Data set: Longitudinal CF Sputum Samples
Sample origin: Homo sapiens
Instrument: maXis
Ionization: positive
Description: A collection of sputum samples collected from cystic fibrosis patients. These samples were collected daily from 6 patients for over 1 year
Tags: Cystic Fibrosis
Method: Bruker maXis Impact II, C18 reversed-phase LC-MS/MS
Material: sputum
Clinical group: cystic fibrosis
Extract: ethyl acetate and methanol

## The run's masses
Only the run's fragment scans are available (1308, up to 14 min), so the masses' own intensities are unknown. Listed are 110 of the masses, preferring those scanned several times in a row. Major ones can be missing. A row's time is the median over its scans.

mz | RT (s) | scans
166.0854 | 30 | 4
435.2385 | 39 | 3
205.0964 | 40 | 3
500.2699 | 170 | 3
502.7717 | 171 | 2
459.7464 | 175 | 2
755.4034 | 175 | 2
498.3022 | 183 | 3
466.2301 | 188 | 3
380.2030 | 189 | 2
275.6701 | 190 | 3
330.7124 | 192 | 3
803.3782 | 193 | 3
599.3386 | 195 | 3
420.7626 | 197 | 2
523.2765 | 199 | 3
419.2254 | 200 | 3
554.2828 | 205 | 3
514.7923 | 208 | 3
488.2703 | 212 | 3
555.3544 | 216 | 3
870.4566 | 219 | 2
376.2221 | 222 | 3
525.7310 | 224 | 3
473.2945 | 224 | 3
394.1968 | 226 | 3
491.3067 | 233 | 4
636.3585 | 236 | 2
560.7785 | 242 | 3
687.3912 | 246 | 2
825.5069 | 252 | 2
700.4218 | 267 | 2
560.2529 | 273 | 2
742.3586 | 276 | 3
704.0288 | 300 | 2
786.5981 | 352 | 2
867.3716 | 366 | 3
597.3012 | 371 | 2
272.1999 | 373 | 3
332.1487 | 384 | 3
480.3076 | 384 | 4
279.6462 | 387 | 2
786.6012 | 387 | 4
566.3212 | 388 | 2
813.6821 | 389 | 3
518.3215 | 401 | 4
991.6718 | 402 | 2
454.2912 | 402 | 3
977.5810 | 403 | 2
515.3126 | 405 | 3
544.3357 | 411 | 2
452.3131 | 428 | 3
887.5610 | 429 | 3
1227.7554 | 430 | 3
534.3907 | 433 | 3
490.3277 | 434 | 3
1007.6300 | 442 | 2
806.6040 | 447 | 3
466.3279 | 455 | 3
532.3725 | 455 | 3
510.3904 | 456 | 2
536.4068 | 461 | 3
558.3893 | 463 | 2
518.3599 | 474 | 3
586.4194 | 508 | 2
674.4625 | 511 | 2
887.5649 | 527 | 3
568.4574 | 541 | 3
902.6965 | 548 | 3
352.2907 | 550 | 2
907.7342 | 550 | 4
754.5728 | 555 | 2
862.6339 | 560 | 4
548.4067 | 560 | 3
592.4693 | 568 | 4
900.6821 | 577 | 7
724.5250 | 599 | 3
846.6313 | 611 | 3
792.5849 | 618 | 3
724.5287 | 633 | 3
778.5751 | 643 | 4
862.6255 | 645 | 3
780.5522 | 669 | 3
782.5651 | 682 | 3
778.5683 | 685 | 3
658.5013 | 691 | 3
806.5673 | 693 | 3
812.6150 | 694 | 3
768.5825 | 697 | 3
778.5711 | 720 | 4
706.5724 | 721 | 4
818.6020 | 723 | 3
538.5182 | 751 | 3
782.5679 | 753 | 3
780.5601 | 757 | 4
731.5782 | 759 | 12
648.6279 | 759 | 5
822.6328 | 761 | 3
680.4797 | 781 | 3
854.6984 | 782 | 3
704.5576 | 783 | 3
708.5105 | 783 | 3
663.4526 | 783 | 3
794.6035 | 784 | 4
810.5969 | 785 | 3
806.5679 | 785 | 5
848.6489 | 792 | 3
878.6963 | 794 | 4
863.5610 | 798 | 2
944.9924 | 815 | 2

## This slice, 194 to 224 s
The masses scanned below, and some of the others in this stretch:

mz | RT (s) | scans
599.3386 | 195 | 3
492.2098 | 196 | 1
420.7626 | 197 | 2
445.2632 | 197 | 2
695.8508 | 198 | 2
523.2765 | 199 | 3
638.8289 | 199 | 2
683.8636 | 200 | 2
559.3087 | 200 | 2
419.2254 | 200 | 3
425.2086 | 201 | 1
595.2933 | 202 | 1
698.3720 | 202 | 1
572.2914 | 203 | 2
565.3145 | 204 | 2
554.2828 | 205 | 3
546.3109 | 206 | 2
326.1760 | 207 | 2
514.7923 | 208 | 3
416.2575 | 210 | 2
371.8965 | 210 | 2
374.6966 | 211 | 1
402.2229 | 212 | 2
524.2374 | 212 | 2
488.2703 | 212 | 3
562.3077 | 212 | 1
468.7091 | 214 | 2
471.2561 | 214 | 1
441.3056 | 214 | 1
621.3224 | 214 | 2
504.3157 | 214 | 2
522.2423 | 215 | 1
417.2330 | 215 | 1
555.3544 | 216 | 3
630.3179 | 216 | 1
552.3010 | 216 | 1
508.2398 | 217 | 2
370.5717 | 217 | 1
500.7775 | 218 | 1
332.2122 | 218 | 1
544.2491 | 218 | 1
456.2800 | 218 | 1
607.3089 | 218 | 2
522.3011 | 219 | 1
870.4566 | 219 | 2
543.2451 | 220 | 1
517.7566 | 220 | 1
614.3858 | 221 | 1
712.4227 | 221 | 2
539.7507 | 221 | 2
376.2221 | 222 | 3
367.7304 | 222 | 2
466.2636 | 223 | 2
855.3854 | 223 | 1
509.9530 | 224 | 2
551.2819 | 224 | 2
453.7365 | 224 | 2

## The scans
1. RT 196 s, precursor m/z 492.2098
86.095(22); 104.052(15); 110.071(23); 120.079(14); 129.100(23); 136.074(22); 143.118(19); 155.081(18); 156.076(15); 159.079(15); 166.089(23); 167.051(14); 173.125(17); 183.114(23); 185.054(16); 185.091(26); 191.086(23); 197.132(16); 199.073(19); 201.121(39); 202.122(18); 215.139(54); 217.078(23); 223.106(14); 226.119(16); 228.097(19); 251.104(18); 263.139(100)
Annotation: Low-mass fragments fit 120.079 C8H10N+.

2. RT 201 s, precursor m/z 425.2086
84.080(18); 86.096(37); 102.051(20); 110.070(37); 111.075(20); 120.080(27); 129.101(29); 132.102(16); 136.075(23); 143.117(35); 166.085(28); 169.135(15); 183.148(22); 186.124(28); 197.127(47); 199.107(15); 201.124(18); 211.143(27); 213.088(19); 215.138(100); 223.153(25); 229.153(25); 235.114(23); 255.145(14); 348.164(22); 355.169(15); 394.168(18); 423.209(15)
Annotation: Low-mass fragments fit 143.117 C7H15N2O+, 132.102 C6H14NO2+, 120.080 C8H10N+, 110.070 C5H8N3+, 86.096 C5H12N+, 84.080 C5H10N+. Commonly read as 120.080 (phenylalanine immonium), 110.070 (histidine immonium), 86.096 (leucine or isoleucine immonium), though other structures fit.

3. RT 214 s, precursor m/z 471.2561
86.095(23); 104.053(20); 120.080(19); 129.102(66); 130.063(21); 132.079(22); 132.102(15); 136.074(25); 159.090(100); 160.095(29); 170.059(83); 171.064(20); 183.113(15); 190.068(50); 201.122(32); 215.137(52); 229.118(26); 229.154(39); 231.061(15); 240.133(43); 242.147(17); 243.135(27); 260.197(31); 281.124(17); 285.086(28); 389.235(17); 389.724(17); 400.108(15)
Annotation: Ion formula probably C20H35N6O7+. This spectrum alone may not be enough to confirm it. Estimated probability 0.52.
Assigned peaks: 86.095: C5H12N+ | 120.080: C8H10N+ | 129.102: C6H13N2O+ | 132.079: C9H10N+ | 132.102: C6H14NO2+ | 136.074: C6H8N4+• | 159.090: C10H11N2+ | 170.059: C11H8NO+ | 183.113: C9H15N2O2+ | 201.122: C9H17N2O3+ | 215.137: C10H19N2O3+ | 229.154: C11H21N2O3+ | 240.133: C11H18N3O3+ | 242.147: C9H18N6O2+• | 243.135: C12H15N6+ | 260.197: C12H26N3O3+

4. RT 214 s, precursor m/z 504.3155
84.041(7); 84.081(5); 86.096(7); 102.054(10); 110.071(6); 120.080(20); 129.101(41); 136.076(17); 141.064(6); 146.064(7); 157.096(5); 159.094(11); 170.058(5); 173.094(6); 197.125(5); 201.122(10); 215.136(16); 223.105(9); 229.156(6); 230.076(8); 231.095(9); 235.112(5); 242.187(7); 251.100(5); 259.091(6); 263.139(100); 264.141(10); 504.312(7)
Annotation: Low-mass fragments fit 136.076 C8H10NO+, 120.080 C8H10N+, 102.054 C4H8NO2+, 86.096 C5H12N+, 84.081 C5H10N+. Commonly read as 136.076 (tyrosine immonium), 120.080 (phenylalanine immonium), though other structures fit.

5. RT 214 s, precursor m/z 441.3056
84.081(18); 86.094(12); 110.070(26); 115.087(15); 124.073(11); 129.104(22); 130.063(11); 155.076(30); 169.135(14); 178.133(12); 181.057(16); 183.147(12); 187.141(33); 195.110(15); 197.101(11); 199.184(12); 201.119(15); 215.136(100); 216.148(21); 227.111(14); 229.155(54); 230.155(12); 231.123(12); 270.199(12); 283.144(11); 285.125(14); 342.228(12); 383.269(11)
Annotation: Composition C22H41N4O5+; not identified further. This scan alone may not settle the call.

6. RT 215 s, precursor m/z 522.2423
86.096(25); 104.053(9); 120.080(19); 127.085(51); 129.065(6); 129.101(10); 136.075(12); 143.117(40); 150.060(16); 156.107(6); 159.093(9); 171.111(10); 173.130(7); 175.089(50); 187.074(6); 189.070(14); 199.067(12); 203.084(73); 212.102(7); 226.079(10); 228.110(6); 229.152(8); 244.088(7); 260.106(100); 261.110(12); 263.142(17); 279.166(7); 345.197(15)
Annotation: Ion formula probably C21H40N5O6S2+. Estimated probability 0.69.
Assigned peaks: 86.096: C5H12N+ | 104.053: C4H10NS+ | 120.080: C8H10N+ | 127.085: C6H11N2O+ | 129.065: C5H9N2O2+ | 129.101: C6H13N2O+ | 136.075: C8H10NO+ | 143.117: C7H15N2O+ | 159.093: C7H15N2S+ | 171.111: C8H15N2O2+ | 175.089: C7H15N2OS+ | 187.074: C12H11O2+ | 212.102: C9H14N3O3+ | 345.197: C20H29N2OS+

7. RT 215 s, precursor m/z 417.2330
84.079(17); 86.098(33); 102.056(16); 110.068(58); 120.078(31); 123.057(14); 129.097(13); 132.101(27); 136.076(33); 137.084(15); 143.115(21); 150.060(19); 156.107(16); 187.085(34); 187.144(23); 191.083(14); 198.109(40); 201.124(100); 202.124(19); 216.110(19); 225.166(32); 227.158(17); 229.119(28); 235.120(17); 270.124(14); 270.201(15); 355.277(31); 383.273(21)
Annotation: Low-mass fragments fit 136.076 C8H10NO+, 84.079 C5H10N+. Commonly read as 136.076 (tyrosine immonium), 84.079 (lysine or pipecolate immonium), though other structures fit.

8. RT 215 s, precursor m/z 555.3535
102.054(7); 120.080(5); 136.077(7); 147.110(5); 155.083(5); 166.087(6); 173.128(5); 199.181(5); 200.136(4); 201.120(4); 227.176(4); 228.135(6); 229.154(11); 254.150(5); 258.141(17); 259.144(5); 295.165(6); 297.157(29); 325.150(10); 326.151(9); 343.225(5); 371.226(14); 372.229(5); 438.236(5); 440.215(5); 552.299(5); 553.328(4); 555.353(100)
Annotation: Low-mass fragments fit 120.080 C8H10N+, 102.054 C4H8NO2+. Commonly read as 120.080 (phenylalanine immonium), though other structures fit.

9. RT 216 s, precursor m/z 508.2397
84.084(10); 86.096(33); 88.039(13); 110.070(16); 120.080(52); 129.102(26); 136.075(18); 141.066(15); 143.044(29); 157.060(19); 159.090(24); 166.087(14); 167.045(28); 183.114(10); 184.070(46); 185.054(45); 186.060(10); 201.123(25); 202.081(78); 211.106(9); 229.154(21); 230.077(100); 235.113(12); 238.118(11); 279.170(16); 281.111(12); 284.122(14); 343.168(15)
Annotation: Low-mass fragments fit 159.090 C10H11N2+, 143.044 C5H7N2O3+, 136.075 C8H10NO+, 120.080 C8H10N+, 88.039 C3H6NO2+, 86.096 C5H12N+. Commonly read as 159.090 (tryptophan immonium), 136.075 (tyrosine immonium), 120.080 (phenylalanine immonium), though other structures fit.

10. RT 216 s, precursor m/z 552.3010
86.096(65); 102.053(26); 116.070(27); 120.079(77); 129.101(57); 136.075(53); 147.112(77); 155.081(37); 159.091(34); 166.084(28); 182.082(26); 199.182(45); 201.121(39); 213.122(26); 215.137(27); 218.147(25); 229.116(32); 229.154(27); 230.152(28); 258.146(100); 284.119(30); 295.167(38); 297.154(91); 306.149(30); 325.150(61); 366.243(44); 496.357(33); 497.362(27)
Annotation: Ion formula probably C26H42N5O8+. This scan alone may not settle the call. Estimated probability 0.76.
Assigned peaks: 86.096: C5H12N+ | 116.070: C5H10NO2+ | 120.079: C8H10N+ | 129.101: C6H13N2O+ | 136.075: C8H10NO+ | 147.112: C6H15N2O2+ | 155.081: C7H11N2O2+ | 159.091: C10H11N2+ | 166.084: C9H12NO2+ | 213.122: C10H17N2O3+ | 215.137: C10H19N2O3+ | 218.147: C9H20N3O3+ | 229.154: C11H21N2O3+ | 230.152: C15H20NO+ | 284.119: C7H18N5O7+ | 295.167: C20H23O2+ | 325.150: C14H21N4O5+

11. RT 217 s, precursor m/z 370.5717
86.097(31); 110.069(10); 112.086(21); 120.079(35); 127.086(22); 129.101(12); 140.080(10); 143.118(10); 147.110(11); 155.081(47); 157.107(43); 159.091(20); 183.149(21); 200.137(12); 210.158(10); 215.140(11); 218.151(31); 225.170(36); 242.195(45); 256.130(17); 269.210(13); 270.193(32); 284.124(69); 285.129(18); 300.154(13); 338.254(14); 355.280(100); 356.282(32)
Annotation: Low-mass fragments fit 159.091 C10H11N2+, 143.118 C7H15N2O+. Commonly read as 159.091 (tryptophan immonium), though other structures fit.

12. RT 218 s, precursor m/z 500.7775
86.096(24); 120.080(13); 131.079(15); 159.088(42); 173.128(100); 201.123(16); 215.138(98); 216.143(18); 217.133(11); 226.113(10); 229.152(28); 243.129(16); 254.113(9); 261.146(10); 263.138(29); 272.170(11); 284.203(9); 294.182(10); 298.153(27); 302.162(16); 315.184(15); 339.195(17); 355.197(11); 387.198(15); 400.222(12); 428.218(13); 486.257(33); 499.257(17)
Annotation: Low-mass fragments fit 120.080 C8H10N+, 86.096 C5H12N+. Commonly read as 86.096 (leucine or isoleucine immonium), though other structures fit.

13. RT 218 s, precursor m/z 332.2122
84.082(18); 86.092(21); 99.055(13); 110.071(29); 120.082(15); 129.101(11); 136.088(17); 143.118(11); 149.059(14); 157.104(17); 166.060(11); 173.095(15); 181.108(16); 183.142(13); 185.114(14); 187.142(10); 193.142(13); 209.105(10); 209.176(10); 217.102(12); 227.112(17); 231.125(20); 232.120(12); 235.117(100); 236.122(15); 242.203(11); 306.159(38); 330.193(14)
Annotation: Low-mass fragments fit 143.118 C7H15N2O+, 99.055 C4H7N2O+.

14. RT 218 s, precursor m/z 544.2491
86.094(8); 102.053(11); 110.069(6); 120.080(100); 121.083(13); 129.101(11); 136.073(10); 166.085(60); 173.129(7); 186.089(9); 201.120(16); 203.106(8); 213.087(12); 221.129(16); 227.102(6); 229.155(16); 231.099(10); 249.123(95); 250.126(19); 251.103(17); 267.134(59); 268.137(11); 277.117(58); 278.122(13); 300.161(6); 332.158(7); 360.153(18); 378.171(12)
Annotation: C27H35N4O8+; most likely C27H34N4O8 as [M+H]+. No structure assigned. The selected precursor is its M+1 isotope peak. Estimated probability 0.77.

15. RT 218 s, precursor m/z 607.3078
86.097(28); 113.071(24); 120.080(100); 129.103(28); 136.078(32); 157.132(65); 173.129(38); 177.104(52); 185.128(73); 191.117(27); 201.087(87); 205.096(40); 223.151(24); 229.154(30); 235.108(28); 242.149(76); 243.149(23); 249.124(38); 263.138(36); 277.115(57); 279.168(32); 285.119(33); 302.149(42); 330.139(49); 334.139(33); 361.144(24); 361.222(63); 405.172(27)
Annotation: C28H43N6O9+; most likely C28H42N6O9 as [M+H]+. No structure assigned. Estimated probability 0.74.
Assigned peaks: 113.071: C5H9N2O+ | 120.080: C8H10N+ | 157.132: C8H17N2O+ | 185.128: C9H17N2O2+ | 191.117: C11H15N2O+ | 205.096: C11H13N2O2+ | 223.151: C6H19N6O3+ | 229.154: C11H21N2O3+ | 235.108: C15H13N3+• | 242.149: C11H20N3O3+ | 249.124: C13H17N2O3+ | 263.138: C14H19N2O3+ | 279.168: C15H23N2O3+ | 302.149: C16H20N3O3+ | 330.139: C12H20N5O6+ | 361.144: C12H21N6O7+

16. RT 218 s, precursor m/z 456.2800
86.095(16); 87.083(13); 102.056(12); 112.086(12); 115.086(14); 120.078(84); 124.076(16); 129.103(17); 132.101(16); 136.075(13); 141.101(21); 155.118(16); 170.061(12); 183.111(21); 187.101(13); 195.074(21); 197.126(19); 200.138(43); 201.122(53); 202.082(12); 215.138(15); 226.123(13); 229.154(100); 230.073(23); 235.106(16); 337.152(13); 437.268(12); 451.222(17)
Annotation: Ion formula probably C21H38N5O6+. This spectrum alone may not be enough to confirm it. Estimated probability 0.54.
Assigned peaks: 86.095: C5H12N+ | 112.086: C5H10N3+ | 115.086: C5H11N2O+ | 132.101: C6H14NO2+ | 136.075: C8H10NO+ | 141.101: C7H13N2O+ | 183.111: C9H15N2O2+ | 195.074: C9H11N2O3+ | 197.126: C8H15N5O+• | 200.138: C9H18N3O2+ | 201.122: C9H17N2O3+ | 215.138: C10H19N2O3+ | 229.154: C11H21N2O3+ | 230.073: C17H10O+• | 235.106: C12H15N2O3+ | 337.152: C17H23NO6+•

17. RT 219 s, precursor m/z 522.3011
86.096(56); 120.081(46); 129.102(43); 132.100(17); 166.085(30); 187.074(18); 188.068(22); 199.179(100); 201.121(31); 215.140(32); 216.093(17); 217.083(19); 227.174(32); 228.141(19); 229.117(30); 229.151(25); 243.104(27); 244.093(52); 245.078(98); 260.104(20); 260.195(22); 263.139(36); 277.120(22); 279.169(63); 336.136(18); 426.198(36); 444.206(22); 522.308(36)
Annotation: Low-mass fragments fit 129.102 C6H13N2O+, 120.081 C8H10N+, 86.096 C5H12N+. Commonly read as 120.081 (phenylalanine immonium), 86.096 (leucine or isoleucine immonium), though other structures fit.

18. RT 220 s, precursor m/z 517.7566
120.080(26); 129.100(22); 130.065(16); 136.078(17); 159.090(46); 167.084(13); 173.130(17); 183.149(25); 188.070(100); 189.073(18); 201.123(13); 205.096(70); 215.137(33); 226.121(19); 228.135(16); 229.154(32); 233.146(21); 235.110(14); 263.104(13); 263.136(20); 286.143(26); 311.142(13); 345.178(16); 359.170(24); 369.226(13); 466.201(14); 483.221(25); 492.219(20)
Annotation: Low-mass fragments fit 130.065 C9H8N+, 120.080 C8H10N+. Commonly read as 130.065 (indole methylene), 120.080 (phenylalanine immonium), though other structures fit.

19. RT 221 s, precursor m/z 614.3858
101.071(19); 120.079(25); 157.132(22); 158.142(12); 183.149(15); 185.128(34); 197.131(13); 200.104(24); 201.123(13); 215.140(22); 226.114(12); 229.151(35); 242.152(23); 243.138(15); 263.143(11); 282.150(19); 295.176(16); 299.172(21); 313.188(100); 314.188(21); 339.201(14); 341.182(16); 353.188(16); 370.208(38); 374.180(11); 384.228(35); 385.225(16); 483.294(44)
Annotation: Tentatively CCC(C)C(NC(=O)C(NC(=O)C(C)NC(=O)C(C)N)C(C)C)C(=O)NC(CCC(N)=O)C(=O)NC(CC(C)C)C(=O)O or a related isomer (C28H51N7O8, [M+H]+). Estimated probability 0.50. Likely class: Carboxylic acids and derivatives.
Assigned peaks: 101.071: C4H9N2O+ | 183.149: C10H19N2O+ | 185.128: C9H17N2O2+ | 197.131: C15H17+ | 201.123: C9H17N2O3+ | 215.140: C13H17N3+• | 226.114: C5H16N5O5+ | 242.152: C16H20NO+ | 243.138: C16H19O2+ | 263.143: C19H19O+ | 282.150: C7H20N7O5+ | 313.188: C19H25N2O2+ | 314.188: C23H24N+ | 370.208: C16H28N5O5+ | 374.180: C17H28NO8+

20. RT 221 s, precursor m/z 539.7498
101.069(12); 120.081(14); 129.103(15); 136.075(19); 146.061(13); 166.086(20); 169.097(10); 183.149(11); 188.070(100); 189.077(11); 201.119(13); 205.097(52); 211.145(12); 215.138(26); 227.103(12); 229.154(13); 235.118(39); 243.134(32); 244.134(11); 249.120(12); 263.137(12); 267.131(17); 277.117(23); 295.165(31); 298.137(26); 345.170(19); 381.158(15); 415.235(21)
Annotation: Low-mass fragments fit 166.086 C9H12NO2+, 120.081 C8H10N+.

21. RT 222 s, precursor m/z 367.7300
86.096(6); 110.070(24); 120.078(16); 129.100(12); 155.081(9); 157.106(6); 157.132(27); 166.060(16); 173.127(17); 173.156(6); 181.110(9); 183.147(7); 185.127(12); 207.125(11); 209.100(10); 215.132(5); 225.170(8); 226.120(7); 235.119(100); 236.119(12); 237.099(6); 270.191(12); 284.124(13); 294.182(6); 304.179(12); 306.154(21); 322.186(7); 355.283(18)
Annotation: Low-mass fragments fit 110.070 C5H8N3+, 86.096 C5H12N+. Commonly read as 110.070 (histidine immonium), though other structures fit.

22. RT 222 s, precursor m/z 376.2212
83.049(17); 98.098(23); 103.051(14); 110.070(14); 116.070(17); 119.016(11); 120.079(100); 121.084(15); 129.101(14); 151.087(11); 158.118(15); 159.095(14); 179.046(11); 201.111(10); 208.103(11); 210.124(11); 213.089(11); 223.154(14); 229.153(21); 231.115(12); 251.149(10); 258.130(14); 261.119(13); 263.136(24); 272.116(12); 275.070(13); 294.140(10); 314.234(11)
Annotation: Ion formula probably C20H30N3O4+. This scan alone may not settle the call.

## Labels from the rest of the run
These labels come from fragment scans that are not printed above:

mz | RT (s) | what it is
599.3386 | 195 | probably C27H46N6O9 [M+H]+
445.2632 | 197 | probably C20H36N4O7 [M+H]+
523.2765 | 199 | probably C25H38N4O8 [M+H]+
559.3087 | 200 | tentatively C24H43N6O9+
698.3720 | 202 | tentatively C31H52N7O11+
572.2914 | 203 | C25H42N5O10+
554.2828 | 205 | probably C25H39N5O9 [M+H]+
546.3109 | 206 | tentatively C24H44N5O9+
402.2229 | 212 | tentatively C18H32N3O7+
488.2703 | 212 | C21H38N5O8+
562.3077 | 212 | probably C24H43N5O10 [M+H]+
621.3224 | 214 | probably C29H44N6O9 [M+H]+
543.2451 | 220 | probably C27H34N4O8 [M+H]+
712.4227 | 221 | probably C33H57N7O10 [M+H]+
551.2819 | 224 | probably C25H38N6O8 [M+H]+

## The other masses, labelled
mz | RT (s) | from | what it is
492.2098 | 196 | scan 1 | unknown
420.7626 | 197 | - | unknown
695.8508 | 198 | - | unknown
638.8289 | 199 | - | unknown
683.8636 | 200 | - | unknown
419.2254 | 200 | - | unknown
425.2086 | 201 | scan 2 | unknown
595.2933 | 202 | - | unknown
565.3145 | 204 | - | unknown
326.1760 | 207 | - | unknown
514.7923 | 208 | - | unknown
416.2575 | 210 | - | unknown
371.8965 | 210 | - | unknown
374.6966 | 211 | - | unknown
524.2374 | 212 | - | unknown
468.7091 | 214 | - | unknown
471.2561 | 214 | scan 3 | tentatively C20H35N6O7+
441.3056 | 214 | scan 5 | probably C22H41N4O5+
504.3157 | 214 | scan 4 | unknown
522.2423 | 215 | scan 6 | tentatively C21H40N5O6S2+
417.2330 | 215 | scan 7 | unknown
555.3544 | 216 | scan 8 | unknown
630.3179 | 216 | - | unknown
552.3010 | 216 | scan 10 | tentatively C26H42N5O8+
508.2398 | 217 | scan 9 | unknown
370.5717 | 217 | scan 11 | unknown
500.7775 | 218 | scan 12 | unknown
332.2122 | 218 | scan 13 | unknown
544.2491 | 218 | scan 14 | perhaps an isotope peak of C27H35N4O8+
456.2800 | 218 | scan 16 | tentatively C21H38N5O6+
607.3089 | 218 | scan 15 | probably C28H42N6O9 [M+H]+
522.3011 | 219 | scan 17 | unknown
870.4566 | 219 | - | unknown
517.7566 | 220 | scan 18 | unknown
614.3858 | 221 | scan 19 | tentatively CCC(C)C(NC(=O)C(NC(=O)C(C)NC(=O)C(C)N)C(C)C)C(=O)NC(CCC(N)=O)C(=O)NC(CC(C)C)C(=O)O or an isomer, C28H51N7O8 [M+H]+
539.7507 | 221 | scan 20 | unknown
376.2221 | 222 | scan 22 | tentatively C20H30N3O4+
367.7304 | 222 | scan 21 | unknown
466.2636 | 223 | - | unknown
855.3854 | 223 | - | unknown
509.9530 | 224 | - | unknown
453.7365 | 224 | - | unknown